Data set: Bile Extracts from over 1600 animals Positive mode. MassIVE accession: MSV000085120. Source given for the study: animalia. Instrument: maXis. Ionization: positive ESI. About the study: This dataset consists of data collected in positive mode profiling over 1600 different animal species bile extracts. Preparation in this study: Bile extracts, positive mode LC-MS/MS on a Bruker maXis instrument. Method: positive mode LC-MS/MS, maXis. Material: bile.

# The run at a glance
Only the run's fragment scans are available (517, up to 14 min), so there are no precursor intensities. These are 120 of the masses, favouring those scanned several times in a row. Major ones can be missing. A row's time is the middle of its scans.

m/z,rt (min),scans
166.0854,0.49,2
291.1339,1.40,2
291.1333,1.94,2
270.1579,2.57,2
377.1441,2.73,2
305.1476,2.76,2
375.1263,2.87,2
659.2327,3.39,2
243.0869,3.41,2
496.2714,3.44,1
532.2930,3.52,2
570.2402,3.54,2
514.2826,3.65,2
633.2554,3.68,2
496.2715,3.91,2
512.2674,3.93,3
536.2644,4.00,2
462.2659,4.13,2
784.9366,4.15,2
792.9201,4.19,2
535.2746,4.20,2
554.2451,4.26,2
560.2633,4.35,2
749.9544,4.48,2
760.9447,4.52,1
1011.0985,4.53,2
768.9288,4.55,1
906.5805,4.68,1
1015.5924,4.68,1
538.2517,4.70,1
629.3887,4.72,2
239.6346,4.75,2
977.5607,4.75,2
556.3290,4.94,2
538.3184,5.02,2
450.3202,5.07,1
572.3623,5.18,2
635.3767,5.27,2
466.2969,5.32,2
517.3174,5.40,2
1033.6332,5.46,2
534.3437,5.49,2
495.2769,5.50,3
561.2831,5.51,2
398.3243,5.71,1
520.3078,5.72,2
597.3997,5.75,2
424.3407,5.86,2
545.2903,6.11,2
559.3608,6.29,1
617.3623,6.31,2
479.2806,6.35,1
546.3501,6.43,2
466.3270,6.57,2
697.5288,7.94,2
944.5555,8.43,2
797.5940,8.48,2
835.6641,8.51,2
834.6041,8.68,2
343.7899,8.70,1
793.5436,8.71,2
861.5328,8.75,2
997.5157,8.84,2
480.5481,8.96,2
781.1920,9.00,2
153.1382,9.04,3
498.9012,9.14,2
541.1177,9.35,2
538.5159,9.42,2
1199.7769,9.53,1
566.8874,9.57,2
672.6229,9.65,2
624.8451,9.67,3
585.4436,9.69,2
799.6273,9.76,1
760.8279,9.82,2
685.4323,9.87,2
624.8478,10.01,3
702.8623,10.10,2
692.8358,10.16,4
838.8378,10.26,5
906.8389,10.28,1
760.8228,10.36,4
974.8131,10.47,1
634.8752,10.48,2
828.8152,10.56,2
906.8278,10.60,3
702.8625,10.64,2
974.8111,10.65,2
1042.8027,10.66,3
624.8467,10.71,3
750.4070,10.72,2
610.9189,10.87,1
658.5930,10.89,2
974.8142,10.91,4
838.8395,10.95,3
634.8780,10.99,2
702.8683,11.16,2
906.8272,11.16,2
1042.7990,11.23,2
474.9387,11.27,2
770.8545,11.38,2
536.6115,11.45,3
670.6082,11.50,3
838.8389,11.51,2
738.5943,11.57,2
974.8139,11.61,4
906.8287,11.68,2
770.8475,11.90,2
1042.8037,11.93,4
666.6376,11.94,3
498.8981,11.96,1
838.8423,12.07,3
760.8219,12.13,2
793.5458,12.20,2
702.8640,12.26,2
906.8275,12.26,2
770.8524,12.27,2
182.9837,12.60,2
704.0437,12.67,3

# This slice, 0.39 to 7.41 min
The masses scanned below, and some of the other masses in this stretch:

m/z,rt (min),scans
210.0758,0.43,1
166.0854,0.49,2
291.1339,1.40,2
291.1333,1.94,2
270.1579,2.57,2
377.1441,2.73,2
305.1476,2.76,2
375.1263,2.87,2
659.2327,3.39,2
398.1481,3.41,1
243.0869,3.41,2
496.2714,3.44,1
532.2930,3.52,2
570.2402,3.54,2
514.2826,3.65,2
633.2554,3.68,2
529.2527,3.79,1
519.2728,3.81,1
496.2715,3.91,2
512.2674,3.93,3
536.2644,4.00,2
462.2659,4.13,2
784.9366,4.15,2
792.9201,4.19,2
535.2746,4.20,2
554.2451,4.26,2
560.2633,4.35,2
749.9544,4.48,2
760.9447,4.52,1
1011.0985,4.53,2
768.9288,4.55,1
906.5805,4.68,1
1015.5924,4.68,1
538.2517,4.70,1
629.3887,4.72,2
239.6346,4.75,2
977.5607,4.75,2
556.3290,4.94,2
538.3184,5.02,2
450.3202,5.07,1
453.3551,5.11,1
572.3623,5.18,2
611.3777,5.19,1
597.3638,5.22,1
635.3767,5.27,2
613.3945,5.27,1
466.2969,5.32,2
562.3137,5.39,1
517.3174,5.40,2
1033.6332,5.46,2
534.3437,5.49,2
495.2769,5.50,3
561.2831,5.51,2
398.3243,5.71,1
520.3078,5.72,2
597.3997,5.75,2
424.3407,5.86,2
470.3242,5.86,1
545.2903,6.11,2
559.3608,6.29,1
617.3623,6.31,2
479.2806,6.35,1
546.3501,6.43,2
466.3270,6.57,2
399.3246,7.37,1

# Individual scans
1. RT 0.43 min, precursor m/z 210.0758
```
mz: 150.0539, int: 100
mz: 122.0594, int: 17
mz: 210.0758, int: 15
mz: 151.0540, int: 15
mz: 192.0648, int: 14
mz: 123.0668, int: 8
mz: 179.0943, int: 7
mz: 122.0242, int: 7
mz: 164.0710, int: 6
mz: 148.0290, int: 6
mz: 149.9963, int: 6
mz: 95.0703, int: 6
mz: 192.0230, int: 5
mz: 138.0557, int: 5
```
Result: Ion formula probably C10H12NO4+. The call may need more than this one scan.
Peak formulas, by exact mass: m/z 210.0758 C10H12NO4+ precursor | m/z 192.0648 C10H10NO3+ loss of H2O | m/z 164.0710 C9H10NO2+ loss of CH2O2 | m/z 150.0539 C8H8NO2+ loss of C2H4O2 | m/z 122.0594 C7H8NO+ loss of C3H4O3 | m/z 122.0242 C6H4NO2+ loss of C4H8O2

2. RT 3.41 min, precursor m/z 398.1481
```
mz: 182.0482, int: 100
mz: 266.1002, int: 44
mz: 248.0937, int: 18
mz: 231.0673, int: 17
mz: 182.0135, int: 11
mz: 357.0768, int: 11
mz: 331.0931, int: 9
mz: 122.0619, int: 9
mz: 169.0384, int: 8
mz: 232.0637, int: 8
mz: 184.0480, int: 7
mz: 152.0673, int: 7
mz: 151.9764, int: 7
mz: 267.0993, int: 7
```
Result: Ion formula probably C16H24N5O5S+.
Ranked candidates for C16H23N5O5S [M+H]+: 2-Methylthioribosyl-trans-zeatin, CSc1nc(NCC=C(C)CO)c2ncn(C3OC(CO)C(O)C3O)c2n1: 0.23 | CSc1nc(NC(O)C=C(C)C)c2ncn(C3OC(CO)C(O)C3O)c2n1: 0.04 | something else: 0.73
Peak formulas, by exact mass: m/z 267.0993 C9H19N2O5S+ | m/z 122.0619 C4H12NOS+

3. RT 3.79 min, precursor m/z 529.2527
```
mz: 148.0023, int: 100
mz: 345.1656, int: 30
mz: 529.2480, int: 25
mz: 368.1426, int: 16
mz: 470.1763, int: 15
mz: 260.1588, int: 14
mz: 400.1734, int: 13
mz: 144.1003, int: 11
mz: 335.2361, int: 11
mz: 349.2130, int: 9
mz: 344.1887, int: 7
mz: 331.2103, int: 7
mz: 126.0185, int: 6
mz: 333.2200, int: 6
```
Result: Mass differences fit C3H9N to 470.1763. By mass alone: 126.0185 C5H4NO3+. No formula scored well. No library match.

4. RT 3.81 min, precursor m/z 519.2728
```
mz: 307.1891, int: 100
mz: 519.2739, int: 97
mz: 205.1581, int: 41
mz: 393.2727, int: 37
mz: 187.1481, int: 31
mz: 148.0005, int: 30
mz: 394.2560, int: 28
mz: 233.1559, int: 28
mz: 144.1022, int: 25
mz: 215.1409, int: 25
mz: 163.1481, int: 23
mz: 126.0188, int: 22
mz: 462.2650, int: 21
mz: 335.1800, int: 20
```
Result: By mass alone: 163.1481 C12H19+, 144.1022 C7H14NO2+, 126.0188 C5H4NO3+. No formula scored well. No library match.

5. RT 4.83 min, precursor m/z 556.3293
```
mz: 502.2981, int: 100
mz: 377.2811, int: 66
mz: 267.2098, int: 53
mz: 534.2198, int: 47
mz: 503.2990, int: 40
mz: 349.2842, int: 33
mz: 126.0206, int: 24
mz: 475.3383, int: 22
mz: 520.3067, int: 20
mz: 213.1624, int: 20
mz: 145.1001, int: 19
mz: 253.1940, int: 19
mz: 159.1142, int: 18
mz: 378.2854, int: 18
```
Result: Tentatively CC(CCC(O)C(C)C(=O)NCCS(=O)(=O)O)C1CCC2C3C(O)CC4CC(O)CCC4(C)C3CC(O)C12C or a related isomer (C29H51NO8S, [M+H-H2O]+). Class: Steroids and steroid derivatives. A better scan would help confirm this.
Peak formulas, by exact mass: m/z 520.3067 C29H46NO5S+ loss of 2 H2O | m/z 502.2981 C29H44NO4S+ loss of 3 H2O | m/z 475.3383 C29H47O5+ loss of H3NO2S | m/z 377.2811 C27H37O+ | m/z 349.2842 C26H37+ | m/z 267.2098 C20H27+ | m/z 253.1940 C19H25+ | m/z 213.1624 C16H21+ | m/z 145.1001 C11H13+ | m/z 126.0206 C2H8NO3S+

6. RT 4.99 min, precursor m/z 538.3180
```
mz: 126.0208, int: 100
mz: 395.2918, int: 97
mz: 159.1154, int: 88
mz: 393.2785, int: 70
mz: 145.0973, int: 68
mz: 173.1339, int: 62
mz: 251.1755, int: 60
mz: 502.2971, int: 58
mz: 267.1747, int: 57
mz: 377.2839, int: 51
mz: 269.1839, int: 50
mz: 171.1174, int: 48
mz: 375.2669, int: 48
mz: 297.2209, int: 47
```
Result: Ion formula C29H48NO6S+; adduct and structure open. Class: Steroids and steroid derivatives. A better scan would help confirm this.
Ranked candidates for C29H49NO7S [M+H-H2O]+: CC(C(=O)CCC(C)C1CCC2C3C(O)CC4CC(O)CCC4(C)C3CCC12C)C(=O)NCCS(=O)(=O)O (in silico): 0.10 | something else: 0.90
Peak formulas, by exact mass: m/z 502.2971 C29H44NO4S+ loss of 2 H2O | m/z 395.2918 C27H39O2+ | m/z 173.1339 C10H21S+ | m/z 159.1154 C12H15+ | m/z 126.0208 C2H8NO3S+

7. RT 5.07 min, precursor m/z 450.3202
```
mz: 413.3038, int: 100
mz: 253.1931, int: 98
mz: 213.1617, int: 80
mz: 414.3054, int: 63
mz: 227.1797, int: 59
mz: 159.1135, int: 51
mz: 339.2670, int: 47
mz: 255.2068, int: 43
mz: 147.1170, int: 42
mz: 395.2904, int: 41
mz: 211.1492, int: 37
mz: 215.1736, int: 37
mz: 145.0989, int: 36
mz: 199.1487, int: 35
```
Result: Ion formula C26H44NO5+; adduct and structure open. A better scan would help confirm this. Some main peaks are unassigned, so the spectrum may be mixed.

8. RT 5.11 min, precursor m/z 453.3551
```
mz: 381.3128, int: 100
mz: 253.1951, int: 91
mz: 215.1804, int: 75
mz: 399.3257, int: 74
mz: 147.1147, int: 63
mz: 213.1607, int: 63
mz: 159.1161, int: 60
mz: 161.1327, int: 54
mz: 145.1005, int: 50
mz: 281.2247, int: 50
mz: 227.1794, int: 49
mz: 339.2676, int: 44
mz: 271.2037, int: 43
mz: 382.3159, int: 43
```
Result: Likely 5beta-cholestane-3alpha,7alpha,12alpha,24,26-pentol, CC(CO)C(O)CCC(C)C1CCC2C3C(O)CC4CC(O)CCC4(C)C3CC(O)C12C or a close isomer (C27H48O5, [M+H]+).

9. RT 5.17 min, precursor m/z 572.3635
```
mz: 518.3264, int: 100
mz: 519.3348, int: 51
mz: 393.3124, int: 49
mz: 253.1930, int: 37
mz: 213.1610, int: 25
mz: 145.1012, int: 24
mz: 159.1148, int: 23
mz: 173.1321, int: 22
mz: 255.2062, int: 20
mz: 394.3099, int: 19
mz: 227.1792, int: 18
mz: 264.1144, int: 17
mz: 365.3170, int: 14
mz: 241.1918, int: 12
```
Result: Ion C30H54NO7S+, likely [M+H]+ of C30H53NO7S; structure open. Class: Steroids and steroid derivatives.
Ranked candidates for C30H53NO7S [M+H]+: CC(CCC(C)C1CCC2C3C(O)CC4CC(O)CCC4(C)C3CC(O)C12C)C(C)C(=O)NCCS(=O)(=O)O (in silico): 0.11 | CC(C)C(CCC(C)C1CCC2C3C(O)CC4CC(O)CCC4(C)C3CC(O)C12C)C(=O)NCCS(=O)(=O)O (in silico): 0.03 | something else: 0.86
Peak formulas, by exact mass: m/z 518.3264 C30H48NO4S+ loss of 3 H2O | m/z 393.3124 C28H41O+ | m/z 365.3170 C27H41+ | m/z 253.1930 C19H25+ | m/z 241.1918 C18H25+ | m/z 227.1792 C17H23+ | m/z 213.1610 C16H21+ | m/z 173.1321 C13H17+ | m/z 159.1148 C12H15+ | m/z 145.1012 C11H13+

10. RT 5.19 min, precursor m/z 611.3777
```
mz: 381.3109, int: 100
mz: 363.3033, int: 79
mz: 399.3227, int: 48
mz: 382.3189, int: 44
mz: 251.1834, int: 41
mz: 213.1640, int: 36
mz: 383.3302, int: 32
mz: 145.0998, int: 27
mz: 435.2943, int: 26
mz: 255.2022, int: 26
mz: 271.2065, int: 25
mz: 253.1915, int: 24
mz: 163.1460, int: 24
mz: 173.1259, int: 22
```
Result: Ion formula probably C33H55O10+. This ion alone may not settle the call.

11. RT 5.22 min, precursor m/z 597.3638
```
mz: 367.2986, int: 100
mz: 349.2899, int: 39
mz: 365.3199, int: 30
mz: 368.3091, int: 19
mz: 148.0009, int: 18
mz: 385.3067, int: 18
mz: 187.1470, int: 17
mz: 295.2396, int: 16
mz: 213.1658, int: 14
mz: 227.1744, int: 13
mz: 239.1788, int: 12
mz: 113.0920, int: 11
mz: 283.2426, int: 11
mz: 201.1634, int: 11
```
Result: Ion formula probably C32H53O10+.
Peak formulas, by exact mass: m/z 385.3067 C26H41O2+ | m/z 367.2986 C26H39O+ | m/z 365.3199 C27H41+ | m/z 295.2396 C22H31+ | m/z 283.2426 C21H31+ | m/z 239.1788 C18H23+ | m/z 201.1634 C15H21+ | m/z 187.1470 C14H19+

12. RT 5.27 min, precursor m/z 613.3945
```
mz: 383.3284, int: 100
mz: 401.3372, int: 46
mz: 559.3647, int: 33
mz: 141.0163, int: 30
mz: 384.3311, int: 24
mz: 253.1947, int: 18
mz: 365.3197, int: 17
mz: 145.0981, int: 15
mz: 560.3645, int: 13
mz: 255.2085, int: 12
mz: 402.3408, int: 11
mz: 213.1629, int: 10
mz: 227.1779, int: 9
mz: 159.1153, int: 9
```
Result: Tentatively cholestane-3,7,12,25-tetrol-3-glucuronide, CC(CCCC(C)(C)O)C1CCC2C3C(O)CC4CC(OC5OC(C(=O)O)C(O)C(O)C5O)CCC4(C)C3CC(O)C12C or a related isomer (C33H56O10, [M+H]+).
Ranked candidates for C33H56O10 [M+H]+: cholestane-3,7,12,25-tetrol-3-glucuronide, CC(CCCC(C)(C)O)C1CCC2C3C(O)CC4CC(OC5OC(C(=O)O)C(O)C(O)C5O)CCC4(C)C3CC(O)C12C: 0.19 | something else: 0.81
Peak formulas, by exact mass: m/z 401.3372 C27H45O2+ | m/z 383.3284 C27H43O+ | m/z 255.2085 C19H27+ | m/z 253.1947 C19H25+ | m/z 227.1779 C17H23+ | m/z 213.1629 C16H21+ | m/z 159.1153 C12H15+ | m/z 141.0163 C6H5O4+

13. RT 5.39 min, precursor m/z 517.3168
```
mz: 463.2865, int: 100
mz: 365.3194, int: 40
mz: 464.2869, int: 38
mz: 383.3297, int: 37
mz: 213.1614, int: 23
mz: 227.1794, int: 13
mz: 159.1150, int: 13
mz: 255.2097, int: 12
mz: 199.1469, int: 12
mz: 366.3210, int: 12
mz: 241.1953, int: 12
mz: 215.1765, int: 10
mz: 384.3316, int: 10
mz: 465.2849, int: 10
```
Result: Ion C27H49O7S+, likely [M+H]+ of C27H48O7S; structure open. Class: Steroids and steroid derivatives.
Ranked candidates for C27H48O7S [M+H]+: CC(CCCC(C)C1CCC2C3C(O)CC4CC(O)CCC4(C)C3CC(O)C12C)COS(=O)(=O)O (in silico): 0.13 | something else: 0.87
Peak formulas, by exact mass: m/z 465.2849 C23H45O7S+ loss of C4H4 | m/z 463.2865 C27H43O4S+ loss of 3 H2O | m/z 383.3297 C24H47OS+ | m/z 365.3194 C24H45S+ | m/z 255.2097 C19H27+ | m/z 227.1794 C17H23+ | m/z 215.1765 C16H23+ | m/z 213.1614 C16H21+ | m/z 199.1469 C15H19+ | m/z 159.1150 C12H15+

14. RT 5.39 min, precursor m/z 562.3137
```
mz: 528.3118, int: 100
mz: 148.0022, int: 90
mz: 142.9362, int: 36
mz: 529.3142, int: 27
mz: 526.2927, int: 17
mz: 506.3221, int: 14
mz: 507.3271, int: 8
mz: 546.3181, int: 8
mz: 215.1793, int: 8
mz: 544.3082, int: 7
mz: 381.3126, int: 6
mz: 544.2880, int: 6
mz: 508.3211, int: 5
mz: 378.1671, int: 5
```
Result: Ion formula probably C29H49NNaO6S+. This ion alone may not settle the call.

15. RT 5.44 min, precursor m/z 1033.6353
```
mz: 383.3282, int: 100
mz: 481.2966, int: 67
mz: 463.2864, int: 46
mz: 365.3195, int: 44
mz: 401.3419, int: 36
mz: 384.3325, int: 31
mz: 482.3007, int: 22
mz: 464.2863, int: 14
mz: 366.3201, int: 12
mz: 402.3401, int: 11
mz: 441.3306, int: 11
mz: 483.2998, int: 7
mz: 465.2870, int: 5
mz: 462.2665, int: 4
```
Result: Appears at about the same time as scan 13, and together they fit one molecule, C27H48O7S, as [M+H]+ there and [2M+H]+ here. So this ion is probably C54H97O14S2+.
Peak formulas, by exact mass: m/z 441.3306 C29H45O3+ | m/z 383.3282 C27H43O+

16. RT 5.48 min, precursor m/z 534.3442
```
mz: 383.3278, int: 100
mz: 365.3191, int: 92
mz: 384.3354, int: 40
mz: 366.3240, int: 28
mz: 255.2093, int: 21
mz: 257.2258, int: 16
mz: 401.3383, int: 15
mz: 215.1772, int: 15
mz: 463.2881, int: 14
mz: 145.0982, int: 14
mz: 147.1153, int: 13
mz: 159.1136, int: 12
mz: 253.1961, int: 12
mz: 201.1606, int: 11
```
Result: Comes out with scan 13, and the two masses fit one molecule, C27H48O7S, as [M+H]+ there and [M+NH4]+ here. So this ion is probably C27H52NO7S+.

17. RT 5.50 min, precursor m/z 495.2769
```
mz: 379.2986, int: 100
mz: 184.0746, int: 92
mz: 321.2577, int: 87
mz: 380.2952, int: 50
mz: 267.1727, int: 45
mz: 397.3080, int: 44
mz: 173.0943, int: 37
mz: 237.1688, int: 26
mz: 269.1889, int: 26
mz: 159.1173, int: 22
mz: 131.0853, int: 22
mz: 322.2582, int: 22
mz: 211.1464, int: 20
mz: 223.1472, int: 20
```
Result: By mass alone: 131.0853 C10H11+. No formula scored well. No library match.

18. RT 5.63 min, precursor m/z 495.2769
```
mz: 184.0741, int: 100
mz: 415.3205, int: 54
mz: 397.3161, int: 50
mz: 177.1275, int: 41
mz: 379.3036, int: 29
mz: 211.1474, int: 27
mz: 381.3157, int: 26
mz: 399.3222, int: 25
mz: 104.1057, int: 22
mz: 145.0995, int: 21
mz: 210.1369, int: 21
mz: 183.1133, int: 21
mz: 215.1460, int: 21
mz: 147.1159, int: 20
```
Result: Mass differences fit SO3 to 415.3205. By mass alone: 147.1159 C11H15+, 104.1057 C5H14NO+. Commonly read as 104.1057 (choline), though other structures fit. No formula scored well. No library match.

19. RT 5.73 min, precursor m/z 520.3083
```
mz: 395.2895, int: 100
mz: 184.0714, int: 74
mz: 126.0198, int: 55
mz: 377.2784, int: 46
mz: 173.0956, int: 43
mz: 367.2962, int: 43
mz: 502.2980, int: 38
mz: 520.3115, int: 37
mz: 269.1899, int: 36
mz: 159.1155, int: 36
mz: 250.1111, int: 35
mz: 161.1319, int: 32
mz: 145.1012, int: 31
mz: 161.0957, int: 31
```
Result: Mass differences fit H2O to 502.2980. By mass alone: 161.1319 C12H17+, 145.1012 C11H13+. No formula scored well. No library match.

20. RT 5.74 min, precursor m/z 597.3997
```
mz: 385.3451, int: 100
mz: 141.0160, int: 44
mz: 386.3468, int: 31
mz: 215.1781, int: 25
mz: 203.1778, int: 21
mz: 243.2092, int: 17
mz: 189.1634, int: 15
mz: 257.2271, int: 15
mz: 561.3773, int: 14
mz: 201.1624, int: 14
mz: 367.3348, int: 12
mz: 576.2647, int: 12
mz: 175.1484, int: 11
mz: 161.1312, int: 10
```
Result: Ion C33H57O9+, likely [M+H]+ of C33H56O9; structure open. Class: Steroids and steroid derivatives.
Peak formulas, by exact mass: m/z 561.3773 C33H53O7+ loss of 2 H2O | m/z 385.3451 C27H45O+ | m/z 367.3348 C27H43+ | m/z 257.2271 C19H29+ | m/z 243.2092 C18H27+ | m/z 215.1781 C16H23+ | m/z 203.1778 C15H23+ | m/z 201.1624 C15H21+ | m/z 189.1634 C14H21+ | m/z 175.1484 C13H19+ | m/z 161.1312 C12H17+

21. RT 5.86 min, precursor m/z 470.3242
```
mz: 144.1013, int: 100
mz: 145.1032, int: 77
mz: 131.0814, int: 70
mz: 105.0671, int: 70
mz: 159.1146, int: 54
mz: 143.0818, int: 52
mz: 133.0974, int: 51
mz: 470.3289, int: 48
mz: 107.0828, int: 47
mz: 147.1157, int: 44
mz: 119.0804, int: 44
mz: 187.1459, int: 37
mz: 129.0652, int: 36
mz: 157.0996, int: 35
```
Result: Ion formula probably C27H45NNaO4+. This ion alone may not settle the call.
Peak formulas, by exact mass: m/z 157.0996 C12H13+ | m/z 147.1157 C11H15+ | m/z 144.1013 C7H14NO2+

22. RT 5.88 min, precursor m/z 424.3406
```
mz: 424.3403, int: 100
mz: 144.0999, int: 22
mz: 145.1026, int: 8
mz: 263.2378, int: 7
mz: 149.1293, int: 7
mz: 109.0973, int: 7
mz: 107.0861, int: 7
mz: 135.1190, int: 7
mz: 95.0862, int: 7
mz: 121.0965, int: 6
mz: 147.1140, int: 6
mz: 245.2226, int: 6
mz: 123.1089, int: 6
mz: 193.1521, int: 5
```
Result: Ion formula probably C25H46NO4+.

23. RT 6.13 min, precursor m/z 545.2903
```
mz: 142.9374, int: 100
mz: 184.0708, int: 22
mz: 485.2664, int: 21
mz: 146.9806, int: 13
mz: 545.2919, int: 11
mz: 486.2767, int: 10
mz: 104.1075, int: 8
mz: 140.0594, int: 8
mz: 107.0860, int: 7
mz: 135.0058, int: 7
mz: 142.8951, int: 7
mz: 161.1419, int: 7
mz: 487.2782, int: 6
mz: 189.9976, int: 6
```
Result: Ion formula probably C23H41N6O9+. The call may need more than this one scan. Some main peaks are unassigned, so the spectrum may be mixed.

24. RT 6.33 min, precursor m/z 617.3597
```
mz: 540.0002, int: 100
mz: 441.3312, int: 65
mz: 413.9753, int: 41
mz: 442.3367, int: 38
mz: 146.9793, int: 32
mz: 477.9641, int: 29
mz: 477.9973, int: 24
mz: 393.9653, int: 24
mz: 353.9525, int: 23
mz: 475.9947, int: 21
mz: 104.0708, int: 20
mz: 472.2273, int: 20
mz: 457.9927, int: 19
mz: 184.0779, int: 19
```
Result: Ion formula probably C33H54NaO9+. A better scan would help confirm this. Some main peaks are unassigned, so the spectrum may be mixed.

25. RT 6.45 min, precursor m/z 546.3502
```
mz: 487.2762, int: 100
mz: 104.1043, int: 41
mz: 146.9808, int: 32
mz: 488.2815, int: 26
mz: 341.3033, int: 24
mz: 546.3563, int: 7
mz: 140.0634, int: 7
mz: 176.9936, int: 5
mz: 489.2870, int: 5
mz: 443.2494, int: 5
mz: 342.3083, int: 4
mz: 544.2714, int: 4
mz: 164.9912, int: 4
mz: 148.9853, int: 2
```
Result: Tentatively the lipid LPC 18:0 (C26H54NO7P, [M+Na]+).
Peak formulas, by exact mass: m/z 546.3563 C26H54NNaO7P+ precursor | m/z 487.2762 C23H45NaO7P+ loss of C3H9N | m/z 443.2494 C21H41NaO6P+ | m/z 341.3033 C21H41O3+ | m/z 146.9808 C2H5NaO4P+

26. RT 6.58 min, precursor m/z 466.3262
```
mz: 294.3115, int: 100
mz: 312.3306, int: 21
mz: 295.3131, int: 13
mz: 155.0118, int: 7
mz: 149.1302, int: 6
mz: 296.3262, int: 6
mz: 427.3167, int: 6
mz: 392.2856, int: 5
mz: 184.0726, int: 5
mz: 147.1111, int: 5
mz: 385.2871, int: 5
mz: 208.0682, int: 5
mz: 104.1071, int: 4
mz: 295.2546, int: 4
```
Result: Ion C23H49NO6P+, likely [M+H]+ of C23H48NO6P; structure open. A better scan would help confirm this.
Peak formulas, by exact mass: m/z 427.3167 C21H48O6P+ loss of C2HN | m/z 385.2871 C22H42O3P+ | m/z 294.3115 C20H40N+ | m/z 184.0726 C5H15NO4P+ | m/z 104.1071 C5H14NO+

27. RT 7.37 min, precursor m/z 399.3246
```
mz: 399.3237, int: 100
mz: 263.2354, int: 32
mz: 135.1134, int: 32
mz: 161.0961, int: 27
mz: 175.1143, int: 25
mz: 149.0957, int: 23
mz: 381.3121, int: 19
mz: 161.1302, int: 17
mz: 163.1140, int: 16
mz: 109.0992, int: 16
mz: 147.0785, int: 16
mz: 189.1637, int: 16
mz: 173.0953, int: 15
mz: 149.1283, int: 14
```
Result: Ion formula C27H43O2+; adduct and structure open. A better scan would help confirm this.

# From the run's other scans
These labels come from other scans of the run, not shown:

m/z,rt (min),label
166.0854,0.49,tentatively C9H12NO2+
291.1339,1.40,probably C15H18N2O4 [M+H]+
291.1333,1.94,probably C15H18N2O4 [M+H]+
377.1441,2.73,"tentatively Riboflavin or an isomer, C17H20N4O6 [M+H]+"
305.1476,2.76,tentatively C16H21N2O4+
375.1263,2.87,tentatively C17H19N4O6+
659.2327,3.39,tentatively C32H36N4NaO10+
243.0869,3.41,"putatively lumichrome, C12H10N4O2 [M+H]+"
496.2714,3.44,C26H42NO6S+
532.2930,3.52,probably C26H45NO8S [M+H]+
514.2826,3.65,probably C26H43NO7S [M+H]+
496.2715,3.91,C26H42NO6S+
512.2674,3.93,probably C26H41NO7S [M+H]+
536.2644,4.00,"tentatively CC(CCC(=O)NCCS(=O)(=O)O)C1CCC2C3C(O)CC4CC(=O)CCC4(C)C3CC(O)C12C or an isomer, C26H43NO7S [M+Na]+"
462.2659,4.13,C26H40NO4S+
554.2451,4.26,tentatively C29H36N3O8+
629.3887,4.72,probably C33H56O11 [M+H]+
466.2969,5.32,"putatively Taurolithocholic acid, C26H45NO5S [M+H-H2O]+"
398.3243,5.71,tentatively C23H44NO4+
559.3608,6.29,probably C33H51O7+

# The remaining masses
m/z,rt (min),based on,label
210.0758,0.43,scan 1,tentatively C10H12NO4+
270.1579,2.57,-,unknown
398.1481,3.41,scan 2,tentatively C16H24N5O5S+
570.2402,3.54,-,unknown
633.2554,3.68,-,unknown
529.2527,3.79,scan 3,unknown
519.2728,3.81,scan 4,unknown
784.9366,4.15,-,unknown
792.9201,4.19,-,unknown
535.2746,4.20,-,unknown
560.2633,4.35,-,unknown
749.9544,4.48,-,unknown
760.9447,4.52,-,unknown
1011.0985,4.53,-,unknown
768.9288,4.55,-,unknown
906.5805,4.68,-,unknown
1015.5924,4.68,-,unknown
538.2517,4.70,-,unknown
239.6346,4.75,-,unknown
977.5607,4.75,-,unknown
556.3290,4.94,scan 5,"tentatively CC(CCC(O)C(C)C(=O)NCCS(=O)(=O)O)C1CCC2C3C(O)CC4CC(O)CCC4(C)C3CC(O)C12C or an isomer, C29H51NO8S [M+H-H2O]+"
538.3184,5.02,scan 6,probably C29H48NO6S+
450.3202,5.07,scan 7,probably C26H44NO5+ (the spectrum may be mixed)
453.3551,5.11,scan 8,"likely 5beta-cholestane-3alpha,7alpha,12alpha,24,26-pentol or an isomer, C27H48O5 [M+H]+"
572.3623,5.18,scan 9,probably C30H53NO7S [M+H]+
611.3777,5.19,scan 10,tentatively C33H55O10+
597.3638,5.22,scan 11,tentatively C32H53O10+
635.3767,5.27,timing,"probably [M+Na]+ of the molecule that gives 613.3945 (tentatively cholestane-3,7,12,25-tetrol-3-glucuronide or an isomer)"
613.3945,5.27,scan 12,"tentatively cholestane-3,7,12,25-tetrol-3-glucuronide or an isomer, C33H56O10 [M+H]+"
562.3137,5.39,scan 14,tentatively C29H49NNaO6S+
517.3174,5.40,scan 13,probably C27H48O7S [M+H]+
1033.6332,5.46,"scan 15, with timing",probably [2M+H]+ of the molecule that gives 517.3174 (C27H48O7S)
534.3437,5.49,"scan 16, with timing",probably [M+NH4]+ of the molecule that gives 517.3174 (C27H48O7S)
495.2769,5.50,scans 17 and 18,unknown
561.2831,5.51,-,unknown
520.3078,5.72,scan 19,unknown
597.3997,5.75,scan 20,probably C33H56O9 [M+H]+
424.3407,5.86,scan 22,tentatively C25H46NO4+
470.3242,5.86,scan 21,tentatively C27H45NNaO4+
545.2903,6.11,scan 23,tentatively C23H41N6O9+ (the spectrum may be mixed)
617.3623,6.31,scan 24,tentatively C33H54NaO9+ (the spectrum may be mixed)
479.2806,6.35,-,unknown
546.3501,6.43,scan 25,"tentatively LPC 18:0, C26H54NO7P [M+Na]+"
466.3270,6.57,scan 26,probably C23H48NO6P [M+H]+
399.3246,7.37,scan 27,probably C27H43O2+

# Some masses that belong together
- At 5.27 min, 2 masses probably come from one molecule, tentatively cholestane-3,7,12,25-tetrol-3-glucuronide or an isomer (C33H56O10): 613.3945 [M+H]+ and 635.3767 [M+Na]+.
- At 5.40 min, 3 masses probably come from one molecule, C27H48O7S: 517.3174 [M+H]+, 534.3437 [M+NH4]+ and 1033.6332 [2M+H]+.